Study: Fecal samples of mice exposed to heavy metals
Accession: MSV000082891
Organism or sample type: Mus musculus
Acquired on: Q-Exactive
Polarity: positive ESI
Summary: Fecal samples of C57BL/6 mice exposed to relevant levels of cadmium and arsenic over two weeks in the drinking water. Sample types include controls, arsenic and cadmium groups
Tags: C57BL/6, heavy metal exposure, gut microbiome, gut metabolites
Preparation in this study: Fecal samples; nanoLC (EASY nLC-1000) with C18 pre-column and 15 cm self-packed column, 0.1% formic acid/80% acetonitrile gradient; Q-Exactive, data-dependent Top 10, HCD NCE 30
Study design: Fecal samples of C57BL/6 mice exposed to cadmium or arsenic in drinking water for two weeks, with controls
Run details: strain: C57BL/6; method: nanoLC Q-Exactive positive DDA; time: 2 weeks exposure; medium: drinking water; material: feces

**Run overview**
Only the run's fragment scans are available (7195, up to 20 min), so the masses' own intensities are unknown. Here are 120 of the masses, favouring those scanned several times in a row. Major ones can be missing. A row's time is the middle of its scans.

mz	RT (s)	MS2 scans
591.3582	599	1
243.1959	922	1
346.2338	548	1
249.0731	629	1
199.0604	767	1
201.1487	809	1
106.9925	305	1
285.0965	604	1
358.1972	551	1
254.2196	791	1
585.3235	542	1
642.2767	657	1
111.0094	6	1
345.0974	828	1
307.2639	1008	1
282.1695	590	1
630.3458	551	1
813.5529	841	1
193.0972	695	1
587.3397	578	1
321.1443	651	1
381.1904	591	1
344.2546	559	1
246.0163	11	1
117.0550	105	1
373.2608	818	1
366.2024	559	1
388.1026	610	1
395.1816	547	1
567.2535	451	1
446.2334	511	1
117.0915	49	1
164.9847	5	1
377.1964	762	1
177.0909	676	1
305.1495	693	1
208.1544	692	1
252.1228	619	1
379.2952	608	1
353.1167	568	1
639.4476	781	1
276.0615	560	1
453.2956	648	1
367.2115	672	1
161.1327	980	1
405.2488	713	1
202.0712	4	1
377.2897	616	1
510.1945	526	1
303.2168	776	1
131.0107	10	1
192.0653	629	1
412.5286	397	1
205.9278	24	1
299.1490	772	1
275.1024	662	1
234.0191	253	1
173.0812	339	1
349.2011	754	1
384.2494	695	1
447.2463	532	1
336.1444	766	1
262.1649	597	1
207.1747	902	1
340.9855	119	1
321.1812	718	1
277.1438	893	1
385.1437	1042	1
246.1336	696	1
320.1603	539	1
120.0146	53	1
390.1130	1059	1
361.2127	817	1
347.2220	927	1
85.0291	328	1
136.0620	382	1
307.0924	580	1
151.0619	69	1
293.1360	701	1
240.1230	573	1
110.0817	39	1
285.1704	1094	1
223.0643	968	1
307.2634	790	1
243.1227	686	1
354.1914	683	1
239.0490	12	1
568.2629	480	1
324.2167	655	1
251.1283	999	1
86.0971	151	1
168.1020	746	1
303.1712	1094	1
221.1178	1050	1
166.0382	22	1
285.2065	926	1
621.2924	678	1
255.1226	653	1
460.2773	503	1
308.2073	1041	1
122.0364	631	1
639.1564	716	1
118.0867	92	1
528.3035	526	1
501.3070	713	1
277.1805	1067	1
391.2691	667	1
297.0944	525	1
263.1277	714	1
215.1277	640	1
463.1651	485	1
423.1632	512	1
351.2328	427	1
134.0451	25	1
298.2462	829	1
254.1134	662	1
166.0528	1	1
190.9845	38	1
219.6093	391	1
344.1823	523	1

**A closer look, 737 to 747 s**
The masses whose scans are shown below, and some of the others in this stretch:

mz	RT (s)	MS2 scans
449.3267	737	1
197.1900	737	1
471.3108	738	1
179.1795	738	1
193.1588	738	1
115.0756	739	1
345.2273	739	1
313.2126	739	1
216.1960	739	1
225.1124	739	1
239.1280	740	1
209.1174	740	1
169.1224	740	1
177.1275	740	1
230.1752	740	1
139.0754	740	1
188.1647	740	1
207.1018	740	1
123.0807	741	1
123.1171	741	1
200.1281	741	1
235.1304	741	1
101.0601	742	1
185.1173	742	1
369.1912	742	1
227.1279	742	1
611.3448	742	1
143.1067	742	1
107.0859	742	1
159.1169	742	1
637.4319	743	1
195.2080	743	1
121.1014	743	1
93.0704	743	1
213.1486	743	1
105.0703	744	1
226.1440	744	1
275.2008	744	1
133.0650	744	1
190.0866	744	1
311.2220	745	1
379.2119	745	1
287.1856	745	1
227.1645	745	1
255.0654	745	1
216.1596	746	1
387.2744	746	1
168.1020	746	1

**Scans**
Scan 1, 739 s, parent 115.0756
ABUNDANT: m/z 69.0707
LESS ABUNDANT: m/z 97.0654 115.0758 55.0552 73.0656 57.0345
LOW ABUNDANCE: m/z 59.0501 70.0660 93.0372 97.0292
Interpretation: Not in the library, but it fragments like Mevalolactone (CC1(O)CCOC(=O)C1) offset by -15.9949 = -O. That gives C6H10O2 ([M+H]+). Probably one oxygen fewer (a deoxy form); the site is not known. The link is tentative.
Peak formulas, by exact mass: 115.0758: C6H11O2+ (precursor) | 97.0654: C6H9O+ loss of H2O | 73.0656: C4H9O+ loss of C2H2O | 69.0707: C5H9+ loss of CH2O2 | 59.0501: C3H7O+ loss of C3H4O | 55.0552: C4H7+ loss of C2H4O2

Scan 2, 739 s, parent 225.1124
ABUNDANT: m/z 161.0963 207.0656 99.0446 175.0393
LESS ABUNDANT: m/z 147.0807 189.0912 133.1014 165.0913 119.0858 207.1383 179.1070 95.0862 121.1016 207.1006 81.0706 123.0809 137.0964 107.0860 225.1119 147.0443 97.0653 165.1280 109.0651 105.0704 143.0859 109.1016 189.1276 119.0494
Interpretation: Ion formula C12H17O4+; adduct and structure open. Estimated probability 1.00.
Peak formulas, by exact mass: 225.1119: C12H17O4+ (precursor) | 189.0912: C12H13O2+ loss of 2 H2O | 179.1070: C11H15O2+ loss of CH2O2 | 165.0913: C10H13O2+ loss of C2H4O2 | 161.0963: C11H13O+ loss of CH2O2 + H2O | 147.0807: C10H11O+ loss of C2H6O3 | 147.0443: C9H7O2+ | 143.0859: C11H11+ | 137.0964: C9H13O+ loss of C3H4O3 | 133.1014: C10H13+ loss of C2H4O4 | 123.0809: C8H11O+ | 121.1016: C9H13+ | 119.0858: C9H11+ | 119.0494: C8H7O+ | 109.1016: C8H13+ | 109.0651: C7H9O+ | 107.0860: C8H11+ | 105.0704: C8H9+ | 99.0446: C5H7O2+ | 97.0653: C6H9O+ | 95.0862: C7H11+ | 81.0706: C6H9+

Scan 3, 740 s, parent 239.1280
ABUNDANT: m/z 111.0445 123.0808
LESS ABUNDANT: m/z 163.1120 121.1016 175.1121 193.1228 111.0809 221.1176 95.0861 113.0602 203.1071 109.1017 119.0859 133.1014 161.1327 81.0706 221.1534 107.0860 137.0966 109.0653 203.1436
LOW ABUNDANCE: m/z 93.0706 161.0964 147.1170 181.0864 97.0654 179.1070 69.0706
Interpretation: Ion formula C13H19O4+; adduct and structure open. Estimated probability 0.96.
Peak formulas, by exact mass: 221.1176: C13H17O3+ loss of H2O | 203.1071: C13H15O2+ loss of 2 H2O | 193.1228: C12H17O2+ loss of CH2O2 | 181.0864: C10H13O3+ loss of C3H6O | 179.1070: C11H15O2+ loss of C2H4O2 | 175.1121: C12H15O+ loss of CH2O2 + H2O | 163.1120: C11H15O+ loss of C2H4O3 | 161.1327: C12H17+ loss of CH2O4 | 161.0964: C11H13O+ loss of C2H6O3 | 147.1170: C11H15+ loss of C2H4O4 | 137.0966: C9H13O+ | 133.1014: C10H13+ | 123.0808: C8H11O+ | 121.1016: C9H13+ | 119.0859: C9H11+ | 113.0602: C6H9O2+ | 111.0809: C7H11O+ | 111.0445: C6H7O2+ | 109.1017: C8H13+ | 109.0653: C7H9O+ | 107.0860: C8H11+ | 97.0654: C6H9O+ | 95.0861: C7H11+ | 93.0706: C7H9+ | 81.0706: C6H9+ | 69.0706: C5H9+

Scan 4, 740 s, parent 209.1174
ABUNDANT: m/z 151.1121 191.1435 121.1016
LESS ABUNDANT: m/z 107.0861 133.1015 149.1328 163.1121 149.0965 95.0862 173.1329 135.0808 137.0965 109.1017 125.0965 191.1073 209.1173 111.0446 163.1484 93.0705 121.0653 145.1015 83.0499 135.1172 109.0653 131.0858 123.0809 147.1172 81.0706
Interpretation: Ion formula C12H17O3+; adduct and structure open. Estimated probability 0.99.
Peak formulas, by exact mass: 209.1173: C12H17O3+ (precursor) | 191.1073: C12H15O2+ loss of H2O | 163.1121: C11H15O+ loss of CH2O2 | 151.1121: C10H15O+ loss of C2H2O2 | 149.0965: C10H13O+ loss of C2H4O2 | 147.1172: C11H15+ loss of CH2O3 | 145.1015: C11H13+ loss of CH2O2 + H2O | 137.0965: C9H13O+ loss of C3H4O2 | 135.1172: C10H15+ loss of C2H2O3 | 135.0808: C9H11O+ loss of C3H6O2 | 133.1015: C10H13+ loss of C2H4O3 | 131.0858: C10H11+ loss of C2H6O3 | 125.0965: C8H13O+ loss of C4H4O2 | 123.0809: C8H11O+ loss of C4H6O2 | 121.1016: C9H13+ loss of C3H4O3 | 121.0653: C8H9O+ loss of C4H8O2 | 111.0446: C6H7O2+ loss of C6H10O | 109.1017: C8H13+ | 109.0653: C7H9O+ | 107.0861: C8H11+ | 95.0862: C7H11+ | 93.0705: C7H9+ | 83.0499: C5H7O+ | 81.0706: C6H9+

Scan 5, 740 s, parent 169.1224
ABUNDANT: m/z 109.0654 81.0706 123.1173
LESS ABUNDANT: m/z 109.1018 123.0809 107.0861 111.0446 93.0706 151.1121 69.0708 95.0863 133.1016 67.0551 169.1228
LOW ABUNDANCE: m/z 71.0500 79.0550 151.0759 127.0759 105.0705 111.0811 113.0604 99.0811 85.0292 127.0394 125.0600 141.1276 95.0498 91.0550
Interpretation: Ion formula C10H17O2+; adduct and structure open. Estimated probability 1.00.
Peak formulas, by exact mass: 169.1228: C10H17O2+ (precursor) | 151.1121: C10H15O+ loss of H2O | 141.1276: C9H17O+ loss of CO | 133.1016: C10H13+ loss of 2 H2O | 127.0759: C7H11O2+ loss of C3H6 | 125.0600: C7H9O2+ loss of C3H8 | 123.1173: C9H15+ loss of CH2O2 | 123.0809: C8H11O+ loss of C2H6O | 113.0604: C6H9O2+ loss of C4H8 | 111.0811: C7H11O+ loss of C3H6O | 111.0446: C6H7O2+ loss of C4H10 | 109.1018: C8H13+ loss of C2H4O2 | 109.0654: C7H9O+ loss of C3H8O | 107.0861: C8H11+ loss of C2H6O2 | 105.0705: C8H9+ | 99.0811: C6H11O+ loss of C4H6O | 95.0863: C7H11+ loss of C3H6O2 | 95.0498: C6H7O+ loss of C4H10O | 93.0706: C7H9+ loss of C3H8O2 | 91.0550: C7H7+ | 85.0292: C4H5O2+ loss of C6H12 | 81.0706: C6H9+ loss of C4H8O2 | 79.0550: C6H7+ loss of C4H10O2 | 71.0500: C4H7O+ loss of C6H10O | 69.0708: C5H9+ | 67.0551: C5H7+

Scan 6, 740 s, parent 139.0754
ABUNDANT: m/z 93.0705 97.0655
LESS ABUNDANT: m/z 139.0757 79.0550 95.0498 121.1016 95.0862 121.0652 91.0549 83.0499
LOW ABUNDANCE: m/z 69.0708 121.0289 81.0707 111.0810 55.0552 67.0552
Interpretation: Ion formula C8H11O2+; adduct and structure open. Estimated probability 1.00.
Peak formulas, by exact mass: 139.0757: C8H11O2+ (precursor) | 121.0652: C8H9O+ loss of H2O | 111.0810: C7H11O+ loss of CO | 97.0655: C6H9O+ loss of C2H2O | 95.0862: C7H11+ loss of CO2 | 95.0498: C6H7O+ loss of C2H4O | 93.0705: C7H9+ loss of CH2O2 | 91.0549: C7H7+ loss of CH4O2 | 83.0499: C5H7O+ loss of C3H4O | 81.0707: C6H9+ loss of C2H2O2 | 79.0550: C6H7+ loss of C2H4O2 | 69.0708: C5H9+ loss of C3H2O2 | 67.0552: C5H7+ loss of C3H4O2 | 55.0552: C4H7+ loss of C4H4O2

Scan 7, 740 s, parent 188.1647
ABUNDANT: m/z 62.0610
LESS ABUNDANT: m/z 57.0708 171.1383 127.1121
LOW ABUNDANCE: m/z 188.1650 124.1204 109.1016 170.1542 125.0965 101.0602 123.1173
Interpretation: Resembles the [M+H]+ spectrum of N-lauroylethanolamine (CCCCCCCCCCCC(=O)NCCO, m/z 244.2271); the precursor differs by -C4H8. That gives C10H21NO2 ([M+H]+). The link is tentative.
Peak formulas, by exact mass: 188.1650: C10H22NO2+ (precursor) | 171.1383: C10H19O2+ loss of NH3 | 170.1542: C10H20NO+ loss of H2O | 127.1121: C8H15O+ loss of C2H7NO | 123.1173: C9H15+ | 109.1016: C8H13+ | 62.0610: C2H8NO+ | 57.0708: C4H9+

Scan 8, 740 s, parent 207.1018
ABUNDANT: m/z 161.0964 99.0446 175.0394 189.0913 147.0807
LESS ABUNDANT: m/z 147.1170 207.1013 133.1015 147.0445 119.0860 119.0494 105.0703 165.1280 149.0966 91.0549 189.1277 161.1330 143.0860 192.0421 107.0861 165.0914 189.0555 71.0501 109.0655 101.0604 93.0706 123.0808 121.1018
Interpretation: Ion formula C12H15O3+; adduct and structure open. Estimated probability 0.99.
Peak formulas, by exact mass: 207.1013: C12H15O3+ (precursor) | 189.0913: C12H13O2+ loss of H2O | 165.0914: C10H13O2+ loss of C2H2O | 161.0964: C11H13O+ loss of CH2O2 | 149.0966: C10H13O+ loss of C2H2O2 | 147.0807: C10H11O+ loss of C2H4O2 | 147.0445: C9H7O2+ loss of C3H8O | 143.0860: C11H11+ loss of CH2O2 + H2O | 133.1015: C10H13+ loss of C2H2O3 | 123.0808: C8H11O+ loss of C4H4O2 | 121.1018: C9H13+ loss of C3H2O3 | 119.0860: C9H11+ loss of C3H4O3 | 119.0494: C8H7O+ loss of C4H8O2 | 109.0655: C7H9O+ loss of C5H6O2 | 107.0861: C8H11+ | 105.0703: C8H9+ | 101.0604: C5H9O2+ | 99.0446: C5H7O2+ | 93.0706: C7H9+ | 91.0549: C7H7+ | 71.0501: C4H7O+

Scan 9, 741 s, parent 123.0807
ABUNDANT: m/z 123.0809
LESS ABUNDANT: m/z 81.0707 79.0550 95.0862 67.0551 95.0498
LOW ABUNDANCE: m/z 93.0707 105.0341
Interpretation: Ion formula C8H11O+; adduct and structure open. Estimated probability 1.00.
Peak formulas, by exact mass: 123.0809: C8H11O+ (precursor) | 95.0862: C7H11+ loss of CO | 95.0498: C6H7O+ loss of C2H4 | 93.0707: C7H9+ loss of CH2O | 81.0707: C6H9+ loss of C2H2O | 79.0550: C6H7+ loss of C2H4O | 67.0551: C5H7+ loss of C3H4O

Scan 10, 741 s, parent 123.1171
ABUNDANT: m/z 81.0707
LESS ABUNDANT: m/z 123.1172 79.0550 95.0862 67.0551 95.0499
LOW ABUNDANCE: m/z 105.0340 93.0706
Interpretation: Ion formula C9H15+; adduct and structure open. Estimated probability 1.00.
Peak formulas, by exact mass: 123.1172: C9H15+ (precursor) | 95.0862: C7H11+ loss of C2H4 | 93.0706: C7H9+ loss of C2H6 | 81.0707: C6H9+ loss of C3H6 | 79.0550: C6H7+ loss of C3H8 | 67.0551: C5H7+ loss of C4H8

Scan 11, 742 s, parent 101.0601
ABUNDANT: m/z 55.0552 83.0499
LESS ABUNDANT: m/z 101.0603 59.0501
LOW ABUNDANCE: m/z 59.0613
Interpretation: Ion formula C5H9O2+; adduct and structure open. Estimated probability 1.00.
Peak formulas, by exact mass: 101.0603: C5H9O2+ (precursor) | 83.0499: C5H7O+ loss of H2O | 59.0501: C3H7O+ loss of C2H2O | 55.0552: C4H7+ loss of CH2O2

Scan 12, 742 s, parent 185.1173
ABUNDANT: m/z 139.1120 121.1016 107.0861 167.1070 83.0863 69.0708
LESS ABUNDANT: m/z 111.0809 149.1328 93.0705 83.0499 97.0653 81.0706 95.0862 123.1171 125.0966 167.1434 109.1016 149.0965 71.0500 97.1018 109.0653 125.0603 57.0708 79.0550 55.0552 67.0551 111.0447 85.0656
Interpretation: Ion C10H17O3+, likely [M+H]+ of C10H16O3; structure open. Estimated probability 0.81.
Peak formulas, by exact mass: 167.1070: C10H15O2+ loss of H2O | 149.0965: C10H13O+ loss of 2 H2O | 139.1120: C9H15O+ loss of CH2O2 | 125.0966: C8H13O+ loss of C2H4O2 | 125.0603: C7H9O2+ loss of C3H8O | 123.1171: C9H15+ loss of CH2O3 | 121.1016: C9H13+ loss of CH2O2 + H2O | 111.0809: C7H11O+ loss of C3H6O2 | 111.0447: C6H7O2+ loss of C4H10O | 109.1016: C8H13+ loss of C2H4O3 | 109.0653: C7H9O+ loss of C3H8O2 | 107.0861: C8H11+ loss of C2H6O3 | 97.1018: C7H13+ loss of C3H4O3 | 97.0653: C6H9O+ loss of C4H8O2 | 95.0862: C7H11+ loss of C3H6O3 | 93.0705: C7H9+ loss of C3H8O3 | 85.0656: C5H9O+ | 83.0863: C6H11+ | 83.0499: C5H7O+ | 81.0706: C6H9+ | 79.0550: C6H7+ | 71.0500: C4H7O+ | 69.0708: C5H9+ | 67.0551: C5H7+ | 57.0708: C4H9+ | 55.0552: C4H7+

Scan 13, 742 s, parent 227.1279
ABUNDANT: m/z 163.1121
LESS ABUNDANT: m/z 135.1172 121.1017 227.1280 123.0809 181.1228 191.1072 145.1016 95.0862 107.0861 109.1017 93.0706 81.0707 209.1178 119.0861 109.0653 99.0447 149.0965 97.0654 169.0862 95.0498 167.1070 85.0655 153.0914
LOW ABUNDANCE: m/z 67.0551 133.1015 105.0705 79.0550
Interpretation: Ion C12H19O4+, likely [M+H]+ of C12H18O4; structure open. Estimated probability 0.90.
Peak formulas, by exact mass: 227.1280: C12H19O4+ (precursor) | 209.1178: C12H17O3+ loss of H2O | 191.1072: C12H15O2+ loss of 2 H2O | 181.1228: C11H17O2+ loss of CH2O2 | 169.0862: C9H13O3+ loss of C3H6O | 167.1070: C10H15O2+ loss of C2H4O2 | 163.1121: C11H15O+ loss of CH2O2 + H2O | 153.0914: C9H13O2+ loss of C3H6O2 | 149.0965: C10H13O+ loss of C2H6O3 | 145.1016: C11H13+ | 135.1172: C10H15+ loss of C2H4O4 | 133.1015: C10H13+ loss of C2H6O4 | 123.0809: C8H11O+ | 121.1017: C9H13+ | 119.0861: C9H11+ | 109.1017: C8H13+ | 109.0653: C7H9O+ | 107.0861: C8H11+ | 105.0705: C8H9+ | 99.0447: C5H7O2+ | 97.0654: C6H9O+ | 95.0862: C7H11+ | 95.0498: C6H7O+ | 93.0706: C7H9+ | 85.0655: C5H9O+ | 81.0707: C6H9+ | 79.0550: C6H7+ | 67.0551: C5H7+

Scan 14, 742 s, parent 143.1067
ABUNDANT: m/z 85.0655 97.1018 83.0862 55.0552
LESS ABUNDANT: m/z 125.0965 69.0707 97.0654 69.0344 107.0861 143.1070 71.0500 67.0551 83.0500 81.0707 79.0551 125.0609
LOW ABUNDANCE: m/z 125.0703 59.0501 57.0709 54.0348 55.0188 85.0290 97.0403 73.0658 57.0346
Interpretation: Ion C8H15O2+, likely [M+H]+ of C8H14O2; structure open. Estimated probability 0.83.
Peak formulas, by exact mass: 143.1070: C8H15O2+ (precursor) | 125.0965: C8H13O+ loss of H2O | 107.0861: C8H11+ loss of 2 H2O | 97.1018: C7H13+ loss of CH2O2 | 97.0654: C6H9O+ loss of C2H6O | 85.0655: C5H9O+ loss of C3H6O | 85.0290: C4H5O2+ loss of C4H10 | 83.0862: C6H11+ loss of C2H4O2 | 83.0500: C5H7O+ loss of C3H8O | 81.0707: C6H9+ loss of C2H6O2 | 79.0551: C6H7+ | 73.0658: C4H9O+ loss of C4H6O | 71.0500: C4H7O+ loss of C4H8O | 69.0707: C5H9+ loss of C3H6O2 | 69.0344: C4H5O+ loss of C4H10O | 67.0551: C5H7+ loss of C3H8O2 | 59.0501: C3H7O+ loss of C5H8O | 57.0709: C4H9+ loss of C4H6O2 | 57.0346: C3H5O+ loss of C5H10O | 55.0552: C4H7+ loss of C4H8O2 | 55.0188: C3H3O+ loss of C5H12O

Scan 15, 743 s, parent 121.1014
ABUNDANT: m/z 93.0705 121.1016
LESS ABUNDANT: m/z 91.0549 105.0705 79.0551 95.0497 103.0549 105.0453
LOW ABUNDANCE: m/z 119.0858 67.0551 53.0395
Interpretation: Ion formula C9H13+; adduct and structure open. Estimated probability 1.00.
Candidates for C9H14O [M+H-H2O]+, with the chance of each: 2-methylocta-3,5,7-trien-2-ol, C=CC=CC=CC(C)(C)O, p=13% | nona-3,5,7-trien-2-ol, CC=CC=CC=CC(C)O, p=9% | 2,6-dimethylhept-5-en-3-yn-2-ol, CC(C)=CC#CC(C)(C)O, p=4% | not listed, p=74%
Peak formulas, by exact mass: 121.1016: C9H13+ (precursor) | 105.0705: C8H9+ loss of CH4 | 93.0705: C7H9+ loss of C2H4 | 91.0549: C7H7+ loss of C2H6 | 79.0551: C6H7+ loss of C3H6 | 67.0551: C5H7+ loss of C4H6 | 53.0395: C4H5+ loss of C5H8

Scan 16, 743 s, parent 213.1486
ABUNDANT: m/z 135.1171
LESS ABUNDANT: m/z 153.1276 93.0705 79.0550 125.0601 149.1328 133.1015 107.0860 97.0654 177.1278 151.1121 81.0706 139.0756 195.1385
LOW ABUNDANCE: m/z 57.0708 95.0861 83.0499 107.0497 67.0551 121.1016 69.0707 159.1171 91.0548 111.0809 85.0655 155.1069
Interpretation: Ion formula C12H21O3+; adduct and structure open. Estimated probability 1.00.
Peak formulas, by exact mass: 195.1385: C12H19O2+ loss of H2O | 177.1278: C12H17O+ loss of 2 H2O | 159.1171: C12H15+ loss of 3 H2O | 155.1069: C9H15O2+ loss of C3H6O | 153.1276: C10H17O+ loss of C2H4O2 | 151.1121: C10H15O+ loss of C2H6O2 | 149.1328: C11H17+ loss of CH2O2 + H2O | 139.0756: C8H11O2+ loss of C4H10O | 135.1171: C10H15+ loss of C2H6O3 | 133.1015: C10H13+ | 125.0601: C7H9O2+ loss of C5H12O | 121.1016: C9H13+ loss of C3H8O3 | 111.0809: C7H11O+ | 107.0860: C8H11+ | 107.0497: C7H7O+ | 97.0654: C6H9O+ | 95.0861: C7H11+ | 93.0705: C7H9+ | 91.0548: C7H7+ | 85.0655: C5H9O+ | 83.0499: C5H7O+ | 81.0706: C6H9+ | 79.0550: C6H7+ | 69.0707: C5H9+ | 67.0551: C5H7+ | 57.0708: C4H9+

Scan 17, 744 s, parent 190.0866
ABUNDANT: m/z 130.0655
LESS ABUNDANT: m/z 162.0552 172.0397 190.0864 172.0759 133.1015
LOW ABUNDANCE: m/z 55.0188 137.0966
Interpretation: Ion C11H12NO2+, likely [M+H]+ of C11H11NO2; structure open. Estimated probability 0.95.
Candidates for C11H11NO2 [M+H]+, with the chance of each: Indole-3-propionic acid, O=C(O)CCc1c[nH]c2ccccc12, p=35% | not listed, p=65%
Peak formulas, by exact mass: 190.0864: C11H12NO2+ (precursor) | 172.0759: C11H10NO+ loss of H2O | 162.0552: C9H8NO2+ loss of C2H4 | 130.0655: C9H8N+ loss of C2H4O2 | 55.0188: C3H3O+

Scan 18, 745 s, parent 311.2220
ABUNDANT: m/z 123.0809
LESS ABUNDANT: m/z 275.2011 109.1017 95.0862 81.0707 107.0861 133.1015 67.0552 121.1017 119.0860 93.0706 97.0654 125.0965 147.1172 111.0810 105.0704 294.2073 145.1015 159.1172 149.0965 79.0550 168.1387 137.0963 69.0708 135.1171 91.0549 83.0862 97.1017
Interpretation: Ion formula C18H31O4+; adduct and structure open. Estimated probability 1.00.
Peak formulas, by exact mass: 275.2011: C18H27O2+ loss of 2 H2O | 159.1172: C12H15+ | 149.0965: C10H13O+ | 147.1172: C11H15+ | 145.1015: C11H13+ | 137.0963: C9H13O+ | 135.1171: C10H15+ | 133.1015: C10H13+ | 125.0965: C8H13O+ | 123.0809: C8H11O+ | 121.1017: C9H13+ | 119.0860: C9H11+ | 111.0810: C7H11O+ | 109.1017: C8H13+ | 107.0861: C8H11+ | 105.0704: C8H9+ | 97.1017: C7H13+ | 97.0654: C6H9O+ | 95.0862: C7H11+ | 93.0706: C7H9+ | 91.0549: C7H7+ | 83.0862: C6H11+ | 81.0707: C6H9+ | 79.0550: C6H7+ | 69.0708: C5H9+ | 67.0552: C5H7+

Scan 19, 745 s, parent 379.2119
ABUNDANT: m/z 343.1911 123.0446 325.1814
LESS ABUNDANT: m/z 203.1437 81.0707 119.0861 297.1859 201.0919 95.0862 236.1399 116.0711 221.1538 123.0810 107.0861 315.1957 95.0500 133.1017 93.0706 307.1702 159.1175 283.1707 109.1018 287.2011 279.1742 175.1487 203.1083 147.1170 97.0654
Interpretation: Ion formula C21H31O6+; adduct and structure open. Estimated probability 1.00.
Peak formulas, by exact mass: 343.1911: C21H27O4+ loss of 2 H2O | 325.1814: C21H25O3+ loss of 3 H2O | 315.1957: C20H27O3+ loss of CH2O2 + H2O | 307.1702: C21H23O2+ | 297.1859: C20H25O2+ | 287.2011: C19H27O2+ loss of C2H4O4 | 283.1707: C19H23O2+ | 279.1742: C20H23O+ | 221.1538: C14H21O2+ | 203.1437: C14H19O+ | 203.1083: C13H15O2+ | 201.0919: C13H13O2+ | 175.1487: C13H19+ | 159.1175: C12H15+ | 147.1170: C11H15+ | 133.1017: C10H13+ | 123.0810: C8H11O+ | 123.0446: C7H7O2+ | 119.0861: C9H11+ | 109.1018: C8H13+ | 107.0861: C8H11+ | 97.0654: C6H9O+ | 95.0862: C7H11+ | 95.0500: C6H7O+ | 93.0706: C7H9+ | 81.0707: C6H9+

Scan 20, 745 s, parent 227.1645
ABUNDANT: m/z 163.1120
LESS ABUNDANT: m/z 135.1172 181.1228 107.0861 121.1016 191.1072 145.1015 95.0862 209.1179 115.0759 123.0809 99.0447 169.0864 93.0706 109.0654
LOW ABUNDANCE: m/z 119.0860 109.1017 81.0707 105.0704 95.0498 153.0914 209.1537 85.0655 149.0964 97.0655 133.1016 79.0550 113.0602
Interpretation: Ion C13H23O3+, likely [M+H]+ of C13H22O3; structure open. Estimated probability 0.90.
Peak formulas, by exact mass: 209.1537: C13H21O2+ loss of H2O | 181.1228: C11H17O2+ loss of C2H6O | 169.0864: C9H13O3+ loss of C4H10 | 163.1120: C11H15O+ | 153.0914: C9H13O2+ loss of C4H10O | 149.0964: C10H13O+ | 145.1015: C11H13+ | 135.1172: C10H15+ loss of C3H8O3 | 133.1016: C10H13+ | 123.0809: C8H11O+ | 121.1016: C9H13+ | 119.0860: C9H11+ | 115.0759: C6H11O2+ | 113.0602: C6H9O2+ | 109.1017: C8H13+ | 109.0654: C7H9O+ | 107.0861: C8H11+ | 105.0704: C8H9+ | 99.0447: C5H7O2+ | 97.0655: C6H9O+ | 95.0862: C7H11+ | 95.0498: C6H7O+ | 93.0706: C7H9+ | 85.0655: C5H9O+ | 81.0707: C6H9+ | 79.0550: C6H7+

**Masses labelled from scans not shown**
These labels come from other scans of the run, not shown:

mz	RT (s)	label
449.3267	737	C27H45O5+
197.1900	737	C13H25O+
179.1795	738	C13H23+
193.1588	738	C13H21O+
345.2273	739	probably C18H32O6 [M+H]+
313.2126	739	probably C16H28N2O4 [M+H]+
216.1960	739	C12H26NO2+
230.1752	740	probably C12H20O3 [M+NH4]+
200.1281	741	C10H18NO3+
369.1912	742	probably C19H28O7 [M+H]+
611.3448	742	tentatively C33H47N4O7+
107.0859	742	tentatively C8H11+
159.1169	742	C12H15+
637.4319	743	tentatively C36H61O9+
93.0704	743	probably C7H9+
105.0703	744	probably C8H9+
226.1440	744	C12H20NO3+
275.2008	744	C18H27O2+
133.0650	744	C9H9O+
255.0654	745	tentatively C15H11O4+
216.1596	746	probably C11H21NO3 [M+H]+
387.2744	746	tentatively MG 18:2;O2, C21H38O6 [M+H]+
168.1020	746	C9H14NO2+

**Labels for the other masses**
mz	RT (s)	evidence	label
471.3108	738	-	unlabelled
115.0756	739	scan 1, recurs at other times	probably C6H10O2 [M+H]+ (perhaps background, or a peak's tail)
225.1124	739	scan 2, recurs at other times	C12H17O4+ (perhaps background, or a peak's tail)
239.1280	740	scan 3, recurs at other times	C13H19O4+ (perhaps background, or a peak's tail)
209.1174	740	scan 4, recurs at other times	C12H17O3+ (perhaps background, or a peak's tail)
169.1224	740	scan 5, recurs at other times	C10H17O2+ (perhaps background, or a peak's tail)
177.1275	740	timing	probably [M+H-2H2O]+ of the molecule that gives 230.1752 (C12H20O3)
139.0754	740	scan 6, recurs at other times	C8H11O2+ (perhaps background, or a peak's tail)
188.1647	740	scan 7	probably C10H21NO2 [M+H]+
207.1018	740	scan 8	C12H15O3+
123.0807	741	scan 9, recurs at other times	C8H11O+ (perhaps background, or a peak's tail)
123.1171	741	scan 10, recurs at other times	C9H15+ (perhaps background, or a peak's tail)
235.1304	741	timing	probably [M+Na]+ of the molecule that gives 230.1752 (C12H20O3)
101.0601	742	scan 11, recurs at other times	C5H9O2+ (perhaps background, or a peak's tail)
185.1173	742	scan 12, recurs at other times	probably C10H16O3 [M+H]+ (perhaps background, or a peak's tail)
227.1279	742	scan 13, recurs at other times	probably C12H18O4 [M+H]+ (perhaps background, or a peak's tail)
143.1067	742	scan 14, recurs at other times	probably C8H14O2 [M+H]+ (perhaps background, or a peak's tail)
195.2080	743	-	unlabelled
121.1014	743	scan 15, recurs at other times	C9H13+ (perhaps background, or a peak's tail)
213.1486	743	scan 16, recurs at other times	C12H21O3+ (perhaps background, or a peak's tail)
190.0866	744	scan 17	probably C11H11NO2 [M+H]+
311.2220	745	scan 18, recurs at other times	C18H31O4+ (perhaps background, or a peak's tail)
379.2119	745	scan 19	C21H31O6+
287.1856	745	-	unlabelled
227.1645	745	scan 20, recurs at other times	probably C13H22O3 [M+H]+ (perhaps background, or a peak's tail)

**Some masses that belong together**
- At 740 s, 3 masses probably come from one molecule, C12H20O3: 230.1752 [M+NH4]+, 235.1304 [M+Na]+ and 177.1275 [M+H-2H2O]+.